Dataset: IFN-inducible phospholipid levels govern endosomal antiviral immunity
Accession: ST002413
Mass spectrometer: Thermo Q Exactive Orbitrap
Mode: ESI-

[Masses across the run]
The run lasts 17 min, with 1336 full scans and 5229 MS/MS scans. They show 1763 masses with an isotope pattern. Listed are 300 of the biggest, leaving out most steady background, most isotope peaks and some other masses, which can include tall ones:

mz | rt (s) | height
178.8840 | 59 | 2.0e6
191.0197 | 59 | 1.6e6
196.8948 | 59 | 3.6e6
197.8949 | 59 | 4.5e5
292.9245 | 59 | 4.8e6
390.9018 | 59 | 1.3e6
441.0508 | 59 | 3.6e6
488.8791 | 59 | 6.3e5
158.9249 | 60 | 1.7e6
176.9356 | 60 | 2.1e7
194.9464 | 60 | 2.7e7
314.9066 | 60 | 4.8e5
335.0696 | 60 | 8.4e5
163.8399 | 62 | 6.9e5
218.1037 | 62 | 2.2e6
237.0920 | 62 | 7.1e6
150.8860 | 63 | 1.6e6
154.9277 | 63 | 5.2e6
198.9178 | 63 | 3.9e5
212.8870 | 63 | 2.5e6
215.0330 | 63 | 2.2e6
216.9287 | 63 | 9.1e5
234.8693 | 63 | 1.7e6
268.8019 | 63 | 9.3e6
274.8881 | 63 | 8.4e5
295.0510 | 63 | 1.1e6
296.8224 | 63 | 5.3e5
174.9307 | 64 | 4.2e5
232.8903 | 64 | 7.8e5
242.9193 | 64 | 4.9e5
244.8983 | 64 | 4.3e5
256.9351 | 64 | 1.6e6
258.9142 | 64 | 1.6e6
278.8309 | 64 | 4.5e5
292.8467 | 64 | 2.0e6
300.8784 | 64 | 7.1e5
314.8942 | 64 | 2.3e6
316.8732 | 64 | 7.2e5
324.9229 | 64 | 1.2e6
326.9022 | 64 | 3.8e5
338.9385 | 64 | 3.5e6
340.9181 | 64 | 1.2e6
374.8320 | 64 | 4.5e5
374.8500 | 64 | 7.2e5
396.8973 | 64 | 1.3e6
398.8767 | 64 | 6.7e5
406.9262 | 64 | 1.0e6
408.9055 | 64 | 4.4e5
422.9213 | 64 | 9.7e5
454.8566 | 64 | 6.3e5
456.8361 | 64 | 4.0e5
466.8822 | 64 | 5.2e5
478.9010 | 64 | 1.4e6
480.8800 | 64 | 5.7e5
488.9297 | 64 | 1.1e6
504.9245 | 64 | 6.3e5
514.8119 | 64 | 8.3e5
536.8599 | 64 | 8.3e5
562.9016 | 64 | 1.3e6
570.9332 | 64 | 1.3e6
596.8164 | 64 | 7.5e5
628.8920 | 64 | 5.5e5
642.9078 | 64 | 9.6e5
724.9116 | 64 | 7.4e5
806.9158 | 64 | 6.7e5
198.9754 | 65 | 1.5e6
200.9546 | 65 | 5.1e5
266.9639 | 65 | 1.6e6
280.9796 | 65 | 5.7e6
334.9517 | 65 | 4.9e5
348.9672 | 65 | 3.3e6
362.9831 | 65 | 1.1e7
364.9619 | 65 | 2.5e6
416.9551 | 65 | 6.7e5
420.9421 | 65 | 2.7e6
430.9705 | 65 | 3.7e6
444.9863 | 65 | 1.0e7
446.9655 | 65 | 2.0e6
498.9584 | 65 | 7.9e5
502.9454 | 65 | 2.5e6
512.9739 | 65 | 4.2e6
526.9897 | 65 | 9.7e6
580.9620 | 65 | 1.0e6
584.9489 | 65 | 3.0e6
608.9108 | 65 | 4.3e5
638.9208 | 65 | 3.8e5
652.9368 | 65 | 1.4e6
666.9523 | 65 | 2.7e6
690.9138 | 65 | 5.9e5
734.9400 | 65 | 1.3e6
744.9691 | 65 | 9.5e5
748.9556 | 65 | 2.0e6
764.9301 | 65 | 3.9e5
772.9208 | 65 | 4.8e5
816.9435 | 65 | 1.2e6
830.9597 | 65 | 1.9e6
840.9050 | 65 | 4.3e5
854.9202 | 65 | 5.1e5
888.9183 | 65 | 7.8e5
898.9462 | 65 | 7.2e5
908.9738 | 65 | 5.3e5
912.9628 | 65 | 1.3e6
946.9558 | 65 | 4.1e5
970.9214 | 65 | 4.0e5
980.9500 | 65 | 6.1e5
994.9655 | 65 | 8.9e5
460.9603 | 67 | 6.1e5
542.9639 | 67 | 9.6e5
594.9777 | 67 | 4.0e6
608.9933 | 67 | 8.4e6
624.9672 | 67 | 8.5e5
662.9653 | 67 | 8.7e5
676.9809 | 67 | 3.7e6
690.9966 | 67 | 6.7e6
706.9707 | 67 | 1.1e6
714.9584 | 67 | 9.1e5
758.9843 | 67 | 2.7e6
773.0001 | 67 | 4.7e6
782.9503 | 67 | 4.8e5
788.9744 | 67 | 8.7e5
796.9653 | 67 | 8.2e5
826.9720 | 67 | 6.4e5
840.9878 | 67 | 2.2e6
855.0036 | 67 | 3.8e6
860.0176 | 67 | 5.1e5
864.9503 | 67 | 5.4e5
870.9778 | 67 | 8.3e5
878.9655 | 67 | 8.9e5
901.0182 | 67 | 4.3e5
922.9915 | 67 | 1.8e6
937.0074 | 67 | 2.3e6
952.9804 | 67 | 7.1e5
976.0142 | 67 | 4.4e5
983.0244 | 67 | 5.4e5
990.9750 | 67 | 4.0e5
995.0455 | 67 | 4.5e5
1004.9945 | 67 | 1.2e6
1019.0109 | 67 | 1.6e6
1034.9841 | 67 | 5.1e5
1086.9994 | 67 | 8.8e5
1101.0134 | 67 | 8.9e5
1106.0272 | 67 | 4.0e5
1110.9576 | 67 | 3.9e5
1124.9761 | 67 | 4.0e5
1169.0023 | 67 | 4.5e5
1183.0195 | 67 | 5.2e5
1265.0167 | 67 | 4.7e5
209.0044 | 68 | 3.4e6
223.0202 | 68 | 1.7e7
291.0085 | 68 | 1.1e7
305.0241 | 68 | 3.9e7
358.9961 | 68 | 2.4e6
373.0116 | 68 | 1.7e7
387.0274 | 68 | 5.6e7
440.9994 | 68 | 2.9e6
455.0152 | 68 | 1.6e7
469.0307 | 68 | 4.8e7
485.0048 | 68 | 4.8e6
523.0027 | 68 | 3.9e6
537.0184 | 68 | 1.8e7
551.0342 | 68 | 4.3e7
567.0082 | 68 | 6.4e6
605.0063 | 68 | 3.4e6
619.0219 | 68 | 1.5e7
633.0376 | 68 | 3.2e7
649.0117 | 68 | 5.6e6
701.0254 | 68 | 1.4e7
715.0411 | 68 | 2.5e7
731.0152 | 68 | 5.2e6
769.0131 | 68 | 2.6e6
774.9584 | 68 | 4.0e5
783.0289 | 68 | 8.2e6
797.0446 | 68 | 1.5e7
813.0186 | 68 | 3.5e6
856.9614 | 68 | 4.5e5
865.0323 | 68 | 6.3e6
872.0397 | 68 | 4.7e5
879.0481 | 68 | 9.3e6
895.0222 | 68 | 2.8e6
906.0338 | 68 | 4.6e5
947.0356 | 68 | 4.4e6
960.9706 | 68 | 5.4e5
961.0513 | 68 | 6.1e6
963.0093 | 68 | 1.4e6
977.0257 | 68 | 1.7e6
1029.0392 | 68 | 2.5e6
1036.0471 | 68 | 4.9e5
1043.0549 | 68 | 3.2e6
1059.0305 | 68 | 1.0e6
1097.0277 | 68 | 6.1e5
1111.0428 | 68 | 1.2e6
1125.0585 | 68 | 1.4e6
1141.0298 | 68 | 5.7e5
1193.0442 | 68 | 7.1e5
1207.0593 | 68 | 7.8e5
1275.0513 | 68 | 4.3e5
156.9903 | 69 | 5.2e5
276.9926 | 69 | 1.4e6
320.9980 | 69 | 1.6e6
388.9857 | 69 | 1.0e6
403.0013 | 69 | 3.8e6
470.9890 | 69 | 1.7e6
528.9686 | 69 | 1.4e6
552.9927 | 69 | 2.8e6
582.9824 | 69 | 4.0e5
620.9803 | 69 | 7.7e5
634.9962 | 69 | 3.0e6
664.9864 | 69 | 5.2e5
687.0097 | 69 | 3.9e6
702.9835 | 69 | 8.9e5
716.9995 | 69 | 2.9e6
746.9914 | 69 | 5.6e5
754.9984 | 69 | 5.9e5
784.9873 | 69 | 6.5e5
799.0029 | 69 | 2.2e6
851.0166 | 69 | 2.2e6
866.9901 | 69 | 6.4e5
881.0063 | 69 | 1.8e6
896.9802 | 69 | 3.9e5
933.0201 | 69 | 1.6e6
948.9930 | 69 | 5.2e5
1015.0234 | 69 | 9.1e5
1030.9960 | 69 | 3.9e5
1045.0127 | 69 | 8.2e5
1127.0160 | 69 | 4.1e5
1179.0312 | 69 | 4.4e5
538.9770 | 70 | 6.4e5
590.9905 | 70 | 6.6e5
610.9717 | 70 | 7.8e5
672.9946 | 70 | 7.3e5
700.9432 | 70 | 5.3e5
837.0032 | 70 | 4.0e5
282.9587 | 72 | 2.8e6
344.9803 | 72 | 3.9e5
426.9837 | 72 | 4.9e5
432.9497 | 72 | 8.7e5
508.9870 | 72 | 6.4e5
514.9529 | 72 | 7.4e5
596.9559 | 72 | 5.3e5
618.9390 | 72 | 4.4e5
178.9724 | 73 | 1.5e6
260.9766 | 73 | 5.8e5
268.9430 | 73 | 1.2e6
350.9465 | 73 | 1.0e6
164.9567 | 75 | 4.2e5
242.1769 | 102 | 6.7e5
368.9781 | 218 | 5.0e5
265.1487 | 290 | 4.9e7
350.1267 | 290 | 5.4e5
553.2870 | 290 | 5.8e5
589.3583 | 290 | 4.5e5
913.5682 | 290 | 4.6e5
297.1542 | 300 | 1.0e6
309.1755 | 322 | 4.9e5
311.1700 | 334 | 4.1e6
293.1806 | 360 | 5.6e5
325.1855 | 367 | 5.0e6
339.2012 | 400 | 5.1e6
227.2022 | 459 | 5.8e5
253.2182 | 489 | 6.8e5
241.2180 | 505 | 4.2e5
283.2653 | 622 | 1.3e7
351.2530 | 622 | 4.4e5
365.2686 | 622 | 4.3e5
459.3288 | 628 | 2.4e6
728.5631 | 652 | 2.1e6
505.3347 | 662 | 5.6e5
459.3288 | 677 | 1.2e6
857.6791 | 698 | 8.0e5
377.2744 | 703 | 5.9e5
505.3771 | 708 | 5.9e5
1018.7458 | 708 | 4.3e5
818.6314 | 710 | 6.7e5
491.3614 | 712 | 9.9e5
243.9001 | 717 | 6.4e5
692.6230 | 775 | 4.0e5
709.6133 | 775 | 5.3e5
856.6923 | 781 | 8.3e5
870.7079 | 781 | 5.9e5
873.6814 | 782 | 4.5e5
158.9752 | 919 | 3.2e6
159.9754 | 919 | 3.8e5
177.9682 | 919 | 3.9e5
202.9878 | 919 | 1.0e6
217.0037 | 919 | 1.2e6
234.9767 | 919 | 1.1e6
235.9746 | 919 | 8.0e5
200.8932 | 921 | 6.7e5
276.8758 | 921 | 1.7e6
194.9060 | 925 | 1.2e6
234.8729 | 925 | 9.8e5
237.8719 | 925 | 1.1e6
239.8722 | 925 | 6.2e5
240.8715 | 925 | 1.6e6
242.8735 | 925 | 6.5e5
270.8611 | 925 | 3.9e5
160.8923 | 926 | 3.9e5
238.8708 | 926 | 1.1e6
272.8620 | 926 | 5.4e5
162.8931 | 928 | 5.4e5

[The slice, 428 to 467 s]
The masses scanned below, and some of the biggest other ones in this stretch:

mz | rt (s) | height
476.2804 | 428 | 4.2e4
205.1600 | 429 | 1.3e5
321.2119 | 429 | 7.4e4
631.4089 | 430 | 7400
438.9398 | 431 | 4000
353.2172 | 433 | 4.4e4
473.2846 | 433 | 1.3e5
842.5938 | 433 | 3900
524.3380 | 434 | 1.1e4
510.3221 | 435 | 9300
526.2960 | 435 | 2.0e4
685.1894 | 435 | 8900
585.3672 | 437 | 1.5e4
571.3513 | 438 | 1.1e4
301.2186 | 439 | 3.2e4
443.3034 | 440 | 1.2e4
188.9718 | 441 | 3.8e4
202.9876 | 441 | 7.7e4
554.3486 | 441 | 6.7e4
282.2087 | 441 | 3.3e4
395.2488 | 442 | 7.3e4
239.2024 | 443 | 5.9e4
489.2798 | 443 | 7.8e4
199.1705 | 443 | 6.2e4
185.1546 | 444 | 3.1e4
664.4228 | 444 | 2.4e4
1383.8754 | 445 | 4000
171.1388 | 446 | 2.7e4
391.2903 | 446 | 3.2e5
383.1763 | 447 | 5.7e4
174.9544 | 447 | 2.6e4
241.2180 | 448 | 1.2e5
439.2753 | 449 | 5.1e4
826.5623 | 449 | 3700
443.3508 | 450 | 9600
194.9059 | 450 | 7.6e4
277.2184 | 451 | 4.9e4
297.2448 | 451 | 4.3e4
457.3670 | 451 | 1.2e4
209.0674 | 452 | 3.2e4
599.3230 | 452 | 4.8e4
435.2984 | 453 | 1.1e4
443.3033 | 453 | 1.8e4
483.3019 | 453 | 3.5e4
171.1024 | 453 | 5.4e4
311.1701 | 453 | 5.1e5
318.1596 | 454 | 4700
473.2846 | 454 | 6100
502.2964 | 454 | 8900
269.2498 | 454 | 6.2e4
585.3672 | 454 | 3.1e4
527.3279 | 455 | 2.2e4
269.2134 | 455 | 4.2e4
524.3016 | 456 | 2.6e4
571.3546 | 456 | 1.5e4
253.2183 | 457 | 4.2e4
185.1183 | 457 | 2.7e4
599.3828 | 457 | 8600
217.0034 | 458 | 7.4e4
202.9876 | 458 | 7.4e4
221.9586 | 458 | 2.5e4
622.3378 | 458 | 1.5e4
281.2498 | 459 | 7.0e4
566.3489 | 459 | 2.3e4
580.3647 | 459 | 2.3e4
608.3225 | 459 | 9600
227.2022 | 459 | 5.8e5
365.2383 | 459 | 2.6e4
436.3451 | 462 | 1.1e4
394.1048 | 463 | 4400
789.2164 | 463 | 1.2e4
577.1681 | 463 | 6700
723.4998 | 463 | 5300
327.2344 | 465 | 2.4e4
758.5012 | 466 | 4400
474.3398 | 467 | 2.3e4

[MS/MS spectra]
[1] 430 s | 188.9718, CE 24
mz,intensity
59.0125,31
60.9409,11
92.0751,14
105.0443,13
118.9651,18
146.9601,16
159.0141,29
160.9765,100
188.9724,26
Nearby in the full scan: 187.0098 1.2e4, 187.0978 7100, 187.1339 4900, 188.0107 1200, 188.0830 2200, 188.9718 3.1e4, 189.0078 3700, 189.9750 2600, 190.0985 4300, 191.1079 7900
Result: Precursor loses CO to 160.9765. No formula scored well. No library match.

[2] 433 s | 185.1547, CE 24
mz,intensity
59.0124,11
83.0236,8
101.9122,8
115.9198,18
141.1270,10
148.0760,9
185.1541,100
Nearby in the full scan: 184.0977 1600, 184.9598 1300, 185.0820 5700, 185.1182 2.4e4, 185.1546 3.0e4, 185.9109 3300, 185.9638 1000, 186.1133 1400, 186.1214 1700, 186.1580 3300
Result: Composition C11H21O2-; not identified further. This scan alone may not settle the call. The spectrum may be mixed.

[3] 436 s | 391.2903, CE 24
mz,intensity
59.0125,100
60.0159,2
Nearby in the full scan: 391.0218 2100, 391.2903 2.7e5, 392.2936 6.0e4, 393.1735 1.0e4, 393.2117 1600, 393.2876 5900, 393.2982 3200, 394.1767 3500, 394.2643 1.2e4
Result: Formula candidates: C21H43O4S-, score 0.17. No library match.

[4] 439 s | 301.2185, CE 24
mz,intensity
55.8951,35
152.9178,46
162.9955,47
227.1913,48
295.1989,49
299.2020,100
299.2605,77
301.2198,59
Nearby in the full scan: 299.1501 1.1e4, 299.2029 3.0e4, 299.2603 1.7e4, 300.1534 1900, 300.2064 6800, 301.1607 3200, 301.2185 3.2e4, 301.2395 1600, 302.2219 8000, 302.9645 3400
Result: Composition C20H29O2-; not identified further. This scan alone may not settle the call. Much of the strong signal is not assigned to this ion.

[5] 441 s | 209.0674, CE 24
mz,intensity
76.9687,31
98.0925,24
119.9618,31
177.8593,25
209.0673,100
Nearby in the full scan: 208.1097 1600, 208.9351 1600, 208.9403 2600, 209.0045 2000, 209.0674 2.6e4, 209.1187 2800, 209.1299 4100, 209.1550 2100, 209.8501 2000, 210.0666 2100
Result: Reads as inorganic or metal-containing ion. This scan alone may not settle the call.

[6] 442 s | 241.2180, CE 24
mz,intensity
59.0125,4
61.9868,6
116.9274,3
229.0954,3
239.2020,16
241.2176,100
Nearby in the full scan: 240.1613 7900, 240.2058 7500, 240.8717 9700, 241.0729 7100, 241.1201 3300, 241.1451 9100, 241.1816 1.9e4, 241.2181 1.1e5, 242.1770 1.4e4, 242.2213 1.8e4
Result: Composition C15H29O2-; not identified further.

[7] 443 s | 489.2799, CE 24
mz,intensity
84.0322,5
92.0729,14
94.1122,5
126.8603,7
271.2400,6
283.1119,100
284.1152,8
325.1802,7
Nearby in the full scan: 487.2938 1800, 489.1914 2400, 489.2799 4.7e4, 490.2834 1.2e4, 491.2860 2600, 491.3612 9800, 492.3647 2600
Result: Formula candidates: C27H41N2O4S-, score 0.14. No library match.

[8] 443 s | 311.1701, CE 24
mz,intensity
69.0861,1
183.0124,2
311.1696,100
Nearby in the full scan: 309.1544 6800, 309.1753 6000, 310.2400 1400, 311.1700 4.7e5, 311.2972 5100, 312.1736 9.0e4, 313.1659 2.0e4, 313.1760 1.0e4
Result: Best ion formula, uncertain: C17H27O3S-. This scan alone may not settle the call.
Fragment ions:
  311.1696 = C17H27O3S- precursor
  183.0124 = C8H7O3S- (C9H20 lost)

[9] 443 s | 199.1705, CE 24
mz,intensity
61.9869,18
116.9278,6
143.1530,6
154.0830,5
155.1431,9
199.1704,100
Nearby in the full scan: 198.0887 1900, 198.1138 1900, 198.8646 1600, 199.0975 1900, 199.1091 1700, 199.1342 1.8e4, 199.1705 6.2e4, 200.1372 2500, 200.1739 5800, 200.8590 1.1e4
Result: Best ion formula, uncertain: C12H23O2-.

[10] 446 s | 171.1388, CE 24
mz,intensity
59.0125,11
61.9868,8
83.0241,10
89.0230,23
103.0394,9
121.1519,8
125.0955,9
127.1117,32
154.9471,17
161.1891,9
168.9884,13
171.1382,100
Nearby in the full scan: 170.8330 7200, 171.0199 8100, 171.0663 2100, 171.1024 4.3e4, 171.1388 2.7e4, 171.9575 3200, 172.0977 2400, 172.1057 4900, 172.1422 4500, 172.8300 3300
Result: Composition C10H19O2-; not identified further. This scan alone may not settle the call. The spectrum may be mixed.

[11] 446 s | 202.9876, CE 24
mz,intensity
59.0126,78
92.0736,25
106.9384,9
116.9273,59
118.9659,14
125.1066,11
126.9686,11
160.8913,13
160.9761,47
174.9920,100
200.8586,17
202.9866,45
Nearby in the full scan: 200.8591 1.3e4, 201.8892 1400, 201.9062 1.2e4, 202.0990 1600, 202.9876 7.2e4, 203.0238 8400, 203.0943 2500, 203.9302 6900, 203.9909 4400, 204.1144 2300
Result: Precursor loses CO to 174.9920, C2H2O to 160.9761. No formula scored well. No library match.

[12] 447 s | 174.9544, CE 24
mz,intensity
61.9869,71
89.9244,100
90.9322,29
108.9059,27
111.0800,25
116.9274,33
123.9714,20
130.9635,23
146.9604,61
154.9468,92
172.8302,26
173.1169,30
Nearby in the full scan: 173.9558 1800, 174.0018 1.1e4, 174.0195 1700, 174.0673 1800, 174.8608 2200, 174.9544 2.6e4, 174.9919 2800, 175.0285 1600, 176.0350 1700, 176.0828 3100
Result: Reads as inorganic or metal-containing ion.

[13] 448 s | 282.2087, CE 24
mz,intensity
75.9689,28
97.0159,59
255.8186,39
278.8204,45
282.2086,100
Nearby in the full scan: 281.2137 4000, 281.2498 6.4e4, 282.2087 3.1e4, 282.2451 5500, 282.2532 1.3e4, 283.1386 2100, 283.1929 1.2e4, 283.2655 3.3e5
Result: Best ion formula, uncertain: C16H28NO3-. This scan alone may not settle the call.

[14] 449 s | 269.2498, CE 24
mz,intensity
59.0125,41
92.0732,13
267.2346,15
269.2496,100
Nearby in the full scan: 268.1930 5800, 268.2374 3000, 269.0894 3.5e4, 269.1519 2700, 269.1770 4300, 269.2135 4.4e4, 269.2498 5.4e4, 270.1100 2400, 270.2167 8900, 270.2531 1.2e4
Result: Ion C17H33O2-, likely [M-H]- of C17H34O2; structure open.
Fragment ions:
  269.2496 = C17H33O2- precursor
  59.0125 = C2H3O2-

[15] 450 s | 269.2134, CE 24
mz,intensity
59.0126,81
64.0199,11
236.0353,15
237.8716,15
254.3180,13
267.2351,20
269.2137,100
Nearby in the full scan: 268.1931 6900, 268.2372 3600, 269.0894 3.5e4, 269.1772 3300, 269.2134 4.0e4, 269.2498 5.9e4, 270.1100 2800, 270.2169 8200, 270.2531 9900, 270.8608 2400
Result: Formula candidates: C16H29O3-, score 0.30. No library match. The spectrum may be mixed.

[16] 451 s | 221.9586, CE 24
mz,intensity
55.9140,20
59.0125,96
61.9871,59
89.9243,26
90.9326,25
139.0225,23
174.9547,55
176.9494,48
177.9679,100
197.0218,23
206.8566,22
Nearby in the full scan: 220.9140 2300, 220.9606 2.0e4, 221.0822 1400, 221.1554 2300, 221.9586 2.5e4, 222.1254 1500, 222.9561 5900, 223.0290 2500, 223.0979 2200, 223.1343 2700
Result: Reads as inorganic or metal-containing ion.

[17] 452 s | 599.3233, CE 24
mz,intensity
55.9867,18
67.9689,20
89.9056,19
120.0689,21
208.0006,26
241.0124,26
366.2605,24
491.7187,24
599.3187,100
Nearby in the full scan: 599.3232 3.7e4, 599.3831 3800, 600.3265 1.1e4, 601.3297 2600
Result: Composition C27H52O12P-; not identified further. This scan alone may not settle the call.

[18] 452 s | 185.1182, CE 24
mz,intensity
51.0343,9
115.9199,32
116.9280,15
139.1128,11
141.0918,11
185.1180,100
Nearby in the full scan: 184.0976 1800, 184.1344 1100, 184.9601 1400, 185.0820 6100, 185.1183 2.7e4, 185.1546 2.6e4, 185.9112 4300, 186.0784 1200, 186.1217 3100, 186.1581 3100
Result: Best ion formula, uncertain: C10H17O3-. The spectrum may be mixed.

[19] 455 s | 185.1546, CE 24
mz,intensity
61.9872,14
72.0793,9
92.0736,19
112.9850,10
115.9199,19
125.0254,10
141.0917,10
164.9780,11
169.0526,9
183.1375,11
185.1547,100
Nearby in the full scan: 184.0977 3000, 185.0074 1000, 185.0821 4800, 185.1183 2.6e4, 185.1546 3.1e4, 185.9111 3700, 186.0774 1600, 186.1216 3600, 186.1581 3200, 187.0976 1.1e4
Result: Best ion formula, uncertain: C11H21O2-. The spectrum may be mixed.

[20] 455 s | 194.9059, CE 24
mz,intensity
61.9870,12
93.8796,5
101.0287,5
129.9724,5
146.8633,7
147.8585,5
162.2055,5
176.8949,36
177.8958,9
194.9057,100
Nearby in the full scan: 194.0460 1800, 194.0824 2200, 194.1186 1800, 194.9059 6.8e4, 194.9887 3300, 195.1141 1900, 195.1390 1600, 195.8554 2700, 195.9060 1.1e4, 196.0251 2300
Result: Reads as inorganic or metal-containing ion.

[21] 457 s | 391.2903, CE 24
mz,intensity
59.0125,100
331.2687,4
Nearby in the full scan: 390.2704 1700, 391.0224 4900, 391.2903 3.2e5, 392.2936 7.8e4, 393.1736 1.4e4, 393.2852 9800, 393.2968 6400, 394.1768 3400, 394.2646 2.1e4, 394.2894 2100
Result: Formula candidates: C21H43O4S-, score 0.22. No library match.

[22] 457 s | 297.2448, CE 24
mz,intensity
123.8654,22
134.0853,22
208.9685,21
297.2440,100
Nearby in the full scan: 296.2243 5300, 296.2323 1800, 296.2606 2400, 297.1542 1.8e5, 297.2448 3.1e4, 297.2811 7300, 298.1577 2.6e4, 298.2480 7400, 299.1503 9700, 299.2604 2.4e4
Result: Best ion formula, uncertain: C18H33O3-. This scan alone may not settle the call. The spectrum may be mixed.

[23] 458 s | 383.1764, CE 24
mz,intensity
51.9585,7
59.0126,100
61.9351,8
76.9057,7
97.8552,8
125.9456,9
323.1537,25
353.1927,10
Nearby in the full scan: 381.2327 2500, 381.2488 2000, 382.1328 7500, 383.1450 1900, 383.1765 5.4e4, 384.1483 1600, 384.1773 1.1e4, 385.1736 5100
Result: Precursor loses C2H4O2 to 323.1537. Formula candidates: C25H23N2O2-, score 0.22. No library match.

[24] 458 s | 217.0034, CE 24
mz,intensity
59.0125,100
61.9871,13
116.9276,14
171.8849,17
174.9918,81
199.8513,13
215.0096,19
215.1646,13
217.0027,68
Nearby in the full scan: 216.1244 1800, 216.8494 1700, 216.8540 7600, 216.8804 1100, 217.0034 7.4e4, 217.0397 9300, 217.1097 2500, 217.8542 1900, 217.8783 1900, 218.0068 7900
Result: Precursor loses C2H2O to 174.9918. Formula candidates: C4H11O6P2-, score 0.28. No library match.

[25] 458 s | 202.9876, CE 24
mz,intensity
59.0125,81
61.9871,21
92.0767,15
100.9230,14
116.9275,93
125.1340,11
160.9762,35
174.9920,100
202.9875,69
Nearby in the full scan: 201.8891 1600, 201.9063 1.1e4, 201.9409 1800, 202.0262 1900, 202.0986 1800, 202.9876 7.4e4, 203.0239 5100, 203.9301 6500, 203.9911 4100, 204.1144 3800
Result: Precursor loses CO to 174.9920, C2H2O to 160.9762. No formula scored well. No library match.

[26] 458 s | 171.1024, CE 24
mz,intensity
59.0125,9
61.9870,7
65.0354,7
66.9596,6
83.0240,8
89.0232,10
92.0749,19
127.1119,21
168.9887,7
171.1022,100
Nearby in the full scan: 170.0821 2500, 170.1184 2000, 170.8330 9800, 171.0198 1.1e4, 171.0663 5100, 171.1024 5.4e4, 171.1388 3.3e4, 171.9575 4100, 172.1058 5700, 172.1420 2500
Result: Best ion formula, uncertain: C9H15O3-. This scan alone may not settle the call. The spectrum may be mixed.

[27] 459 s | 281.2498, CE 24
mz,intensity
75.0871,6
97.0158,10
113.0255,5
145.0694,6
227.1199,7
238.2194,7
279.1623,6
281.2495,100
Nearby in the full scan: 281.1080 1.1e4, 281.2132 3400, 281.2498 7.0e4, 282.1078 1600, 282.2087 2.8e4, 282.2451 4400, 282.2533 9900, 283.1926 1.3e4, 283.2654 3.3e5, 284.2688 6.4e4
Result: Best ion formula, uncertain: C18H33O2-. This scan alone may not settle the call.

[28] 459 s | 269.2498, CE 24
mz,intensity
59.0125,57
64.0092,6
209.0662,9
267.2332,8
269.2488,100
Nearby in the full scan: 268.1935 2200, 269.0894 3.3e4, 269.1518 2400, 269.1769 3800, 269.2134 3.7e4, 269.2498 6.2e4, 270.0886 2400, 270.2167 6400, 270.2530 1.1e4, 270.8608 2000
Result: Ion C17H33O2-, likely [M-H]- of C17H34O2; structure open. Class: Fatty Acyls.
Structure candidates for C17H34O2 [M-H]-, most likely first:
  14% 17-hydroxyheptadecanal, O=CCCCCCCCCCCCCCCCCO
  7% heptadec-4-ene-1,2-diol, CCCCCCCCCCCCC=CCC(O)CO
  4% 17-hydroxyheptadecan-2-one, CC(=O)CCCCCCCCCCCCCCCO
  75% something else
Fragment ions:
  269.2488 = C17H33O2- precursor
  59.0125 = C2H3O2-

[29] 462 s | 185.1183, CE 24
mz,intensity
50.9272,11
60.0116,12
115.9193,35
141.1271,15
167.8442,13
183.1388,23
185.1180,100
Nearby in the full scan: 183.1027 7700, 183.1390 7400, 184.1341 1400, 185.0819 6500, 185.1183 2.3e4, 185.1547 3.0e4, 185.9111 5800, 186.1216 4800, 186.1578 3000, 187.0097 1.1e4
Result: Best ion formula, uncertain: C10H17O3-. The spectrum may be mixed.

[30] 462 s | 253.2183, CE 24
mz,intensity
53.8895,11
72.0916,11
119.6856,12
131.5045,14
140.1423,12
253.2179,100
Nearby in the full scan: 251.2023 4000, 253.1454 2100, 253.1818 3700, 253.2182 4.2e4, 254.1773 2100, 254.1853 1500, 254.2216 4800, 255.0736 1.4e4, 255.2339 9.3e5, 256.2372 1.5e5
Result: Best ion formula, uncertain: C16H29O2-. This scan alone may not settle the call.

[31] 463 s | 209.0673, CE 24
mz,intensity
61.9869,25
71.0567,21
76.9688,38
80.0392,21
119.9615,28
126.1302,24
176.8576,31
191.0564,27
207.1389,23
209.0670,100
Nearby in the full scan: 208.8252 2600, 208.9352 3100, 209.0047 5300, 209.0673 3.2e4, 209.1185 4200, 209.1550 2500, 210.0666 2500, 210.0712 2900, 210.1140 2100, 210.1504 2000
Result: Best ion formula, uncertain: C7H13O7-. This scan alone may not settle the call. Much of the strong signal is not assigned to this ion.

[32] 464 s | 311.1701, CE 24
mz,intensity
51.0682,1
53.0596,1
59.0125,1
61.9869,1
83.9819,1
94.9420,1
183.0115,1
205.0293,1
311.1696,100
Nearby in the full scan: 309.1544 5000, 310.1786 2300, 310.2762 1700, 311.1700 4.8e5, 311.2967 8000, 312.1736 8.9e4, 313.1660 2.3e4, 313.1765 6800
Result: Best ion formula, uncertain: C17H27O3S-. This scan alone may not settle the call.

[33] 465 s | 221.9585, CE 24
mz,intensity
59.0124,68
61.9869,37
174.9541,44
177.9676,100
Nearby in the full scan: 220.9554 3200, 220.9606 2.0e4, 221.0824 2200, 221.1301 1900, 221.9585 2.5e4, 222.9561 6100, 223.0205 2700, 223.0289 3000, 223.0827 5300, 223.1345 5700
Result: Reads as inorganic or metal-containing ion.

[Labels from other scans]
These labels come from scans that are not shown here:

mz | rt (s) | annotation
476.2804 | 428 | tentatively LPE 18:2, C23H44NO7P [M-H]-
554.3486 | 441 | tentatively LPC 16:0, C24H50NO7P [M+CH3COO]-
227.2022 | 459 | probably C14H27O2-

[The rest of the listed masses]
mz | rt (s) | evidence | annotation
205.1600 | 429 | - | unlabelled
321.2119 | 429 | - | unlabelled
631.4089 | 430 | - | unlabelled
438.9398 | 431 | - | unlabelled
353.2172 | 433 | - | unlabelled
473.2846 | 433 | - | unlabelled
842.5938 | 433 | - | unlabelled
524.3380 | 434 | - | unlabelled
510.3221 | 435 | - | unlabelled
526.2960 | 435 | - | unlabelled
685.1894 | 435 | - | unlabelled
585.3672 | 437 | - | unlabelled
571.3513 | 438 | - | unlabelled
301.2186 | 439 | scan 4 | probably C20H29O2- (the spectrum may be mixed)
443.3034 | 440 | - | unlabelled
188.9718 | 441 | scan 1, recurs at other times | unlabelled (perhaps background, or a peak's tail)
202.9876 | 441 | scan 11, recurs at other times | unlabelled (perhaps background, or a peak's tail)
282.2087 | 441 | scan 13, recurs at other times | tentatively C16H28NO3- (perhaps background, or a peak's tail)
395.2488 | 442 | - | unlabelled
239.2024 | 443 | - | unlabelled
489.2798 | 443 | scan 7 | unlabelled
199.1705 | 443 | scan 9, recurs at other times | tentatively C12H23O2- (perhaps background, or a peak's tail)
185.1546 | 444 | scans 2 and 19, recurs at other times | probably C11H21O2- (the spectrum may be mixed) (perhaps background, or a peak's tail)
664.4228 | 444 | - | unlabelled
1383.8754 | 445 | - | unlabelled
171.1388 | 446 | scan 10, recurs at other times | probably C10H19O2- (the spectrum may be mixed) (perhaps background, or a peak's tail)
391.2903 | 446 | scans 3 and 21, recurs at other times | unlabelled (perhaps background, or a peak's tail)
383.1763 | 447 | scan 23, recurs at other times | unlabelled (perhaps background, or a peak's tail)
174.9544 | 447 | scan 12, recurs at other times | probably an inorganic or metal-containing ion (perhaps background, or a peak's tail)
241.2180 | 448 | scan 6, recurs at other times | probably C15H29O2- (perhaps background, or a peak's tail)
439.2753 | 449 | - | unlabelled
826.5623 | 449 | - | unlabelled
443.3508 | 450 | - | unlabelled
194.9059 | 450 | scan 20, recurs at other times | probably an inorganic or metal-containing ion (perhaps background, or a peak's tail)
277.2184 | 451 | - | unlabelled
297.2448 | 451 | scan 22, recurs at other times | tentatively C18H33O3- (the spectrum may be mixed) (perhaps background, or a peak's tail)
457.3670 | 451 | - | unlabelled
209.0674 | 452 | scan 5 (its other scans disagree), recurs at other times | probably an inorganic or metal-containing ion (perhaps background, or a peak's tail)
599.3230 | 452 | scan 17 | probably C27H52O12P-
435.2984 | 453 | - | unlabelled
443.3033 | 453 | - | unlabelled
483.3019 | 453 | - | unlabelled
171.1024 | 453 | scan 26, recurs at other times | tentatively C9H15O3- (the spectrum may be mixed) (perhaps background, or a peak's tail)
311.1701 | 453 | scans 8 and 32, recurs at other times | tentatively C17H27O3S- (perhaps background, or a peak's tail)
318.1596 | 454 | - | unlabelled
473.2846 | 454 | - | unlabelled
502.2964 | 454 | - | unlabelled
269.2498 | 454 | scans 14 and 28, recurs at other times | probably C17H34O2 [M-H]- (perhaps background, or a peak's tail)
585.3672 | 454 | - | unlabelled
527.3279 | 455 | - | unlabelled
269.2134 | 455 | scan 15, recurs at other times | unlabelled (perhaps background, or a peak's tail)
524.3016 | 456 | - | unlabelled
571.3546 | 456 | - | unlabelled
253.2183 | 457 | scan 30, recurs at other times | tentatively C16H29O2- (perhaps background, or a peak's tail)
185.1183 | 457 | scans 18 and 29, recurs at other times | tentatively C10H17O3- (the spectrum may be mixed) (perhaps background, or a peak's tail)
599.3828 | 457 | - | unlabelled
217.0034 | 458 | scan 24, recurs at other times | unlabelled (perhaps background, or a peak's tail)
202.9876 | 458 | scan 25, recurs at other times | unlabelled (perhaps background, or a peak's tail)
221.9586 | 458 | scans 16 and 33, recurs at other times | probably an inorganic or metal-containing ion (perhaps background, or a peak's tail)
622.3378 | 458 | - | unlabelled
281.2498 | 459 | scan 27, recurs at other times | tentatively C18H33O2- (perhaps background, or a peak's tail)
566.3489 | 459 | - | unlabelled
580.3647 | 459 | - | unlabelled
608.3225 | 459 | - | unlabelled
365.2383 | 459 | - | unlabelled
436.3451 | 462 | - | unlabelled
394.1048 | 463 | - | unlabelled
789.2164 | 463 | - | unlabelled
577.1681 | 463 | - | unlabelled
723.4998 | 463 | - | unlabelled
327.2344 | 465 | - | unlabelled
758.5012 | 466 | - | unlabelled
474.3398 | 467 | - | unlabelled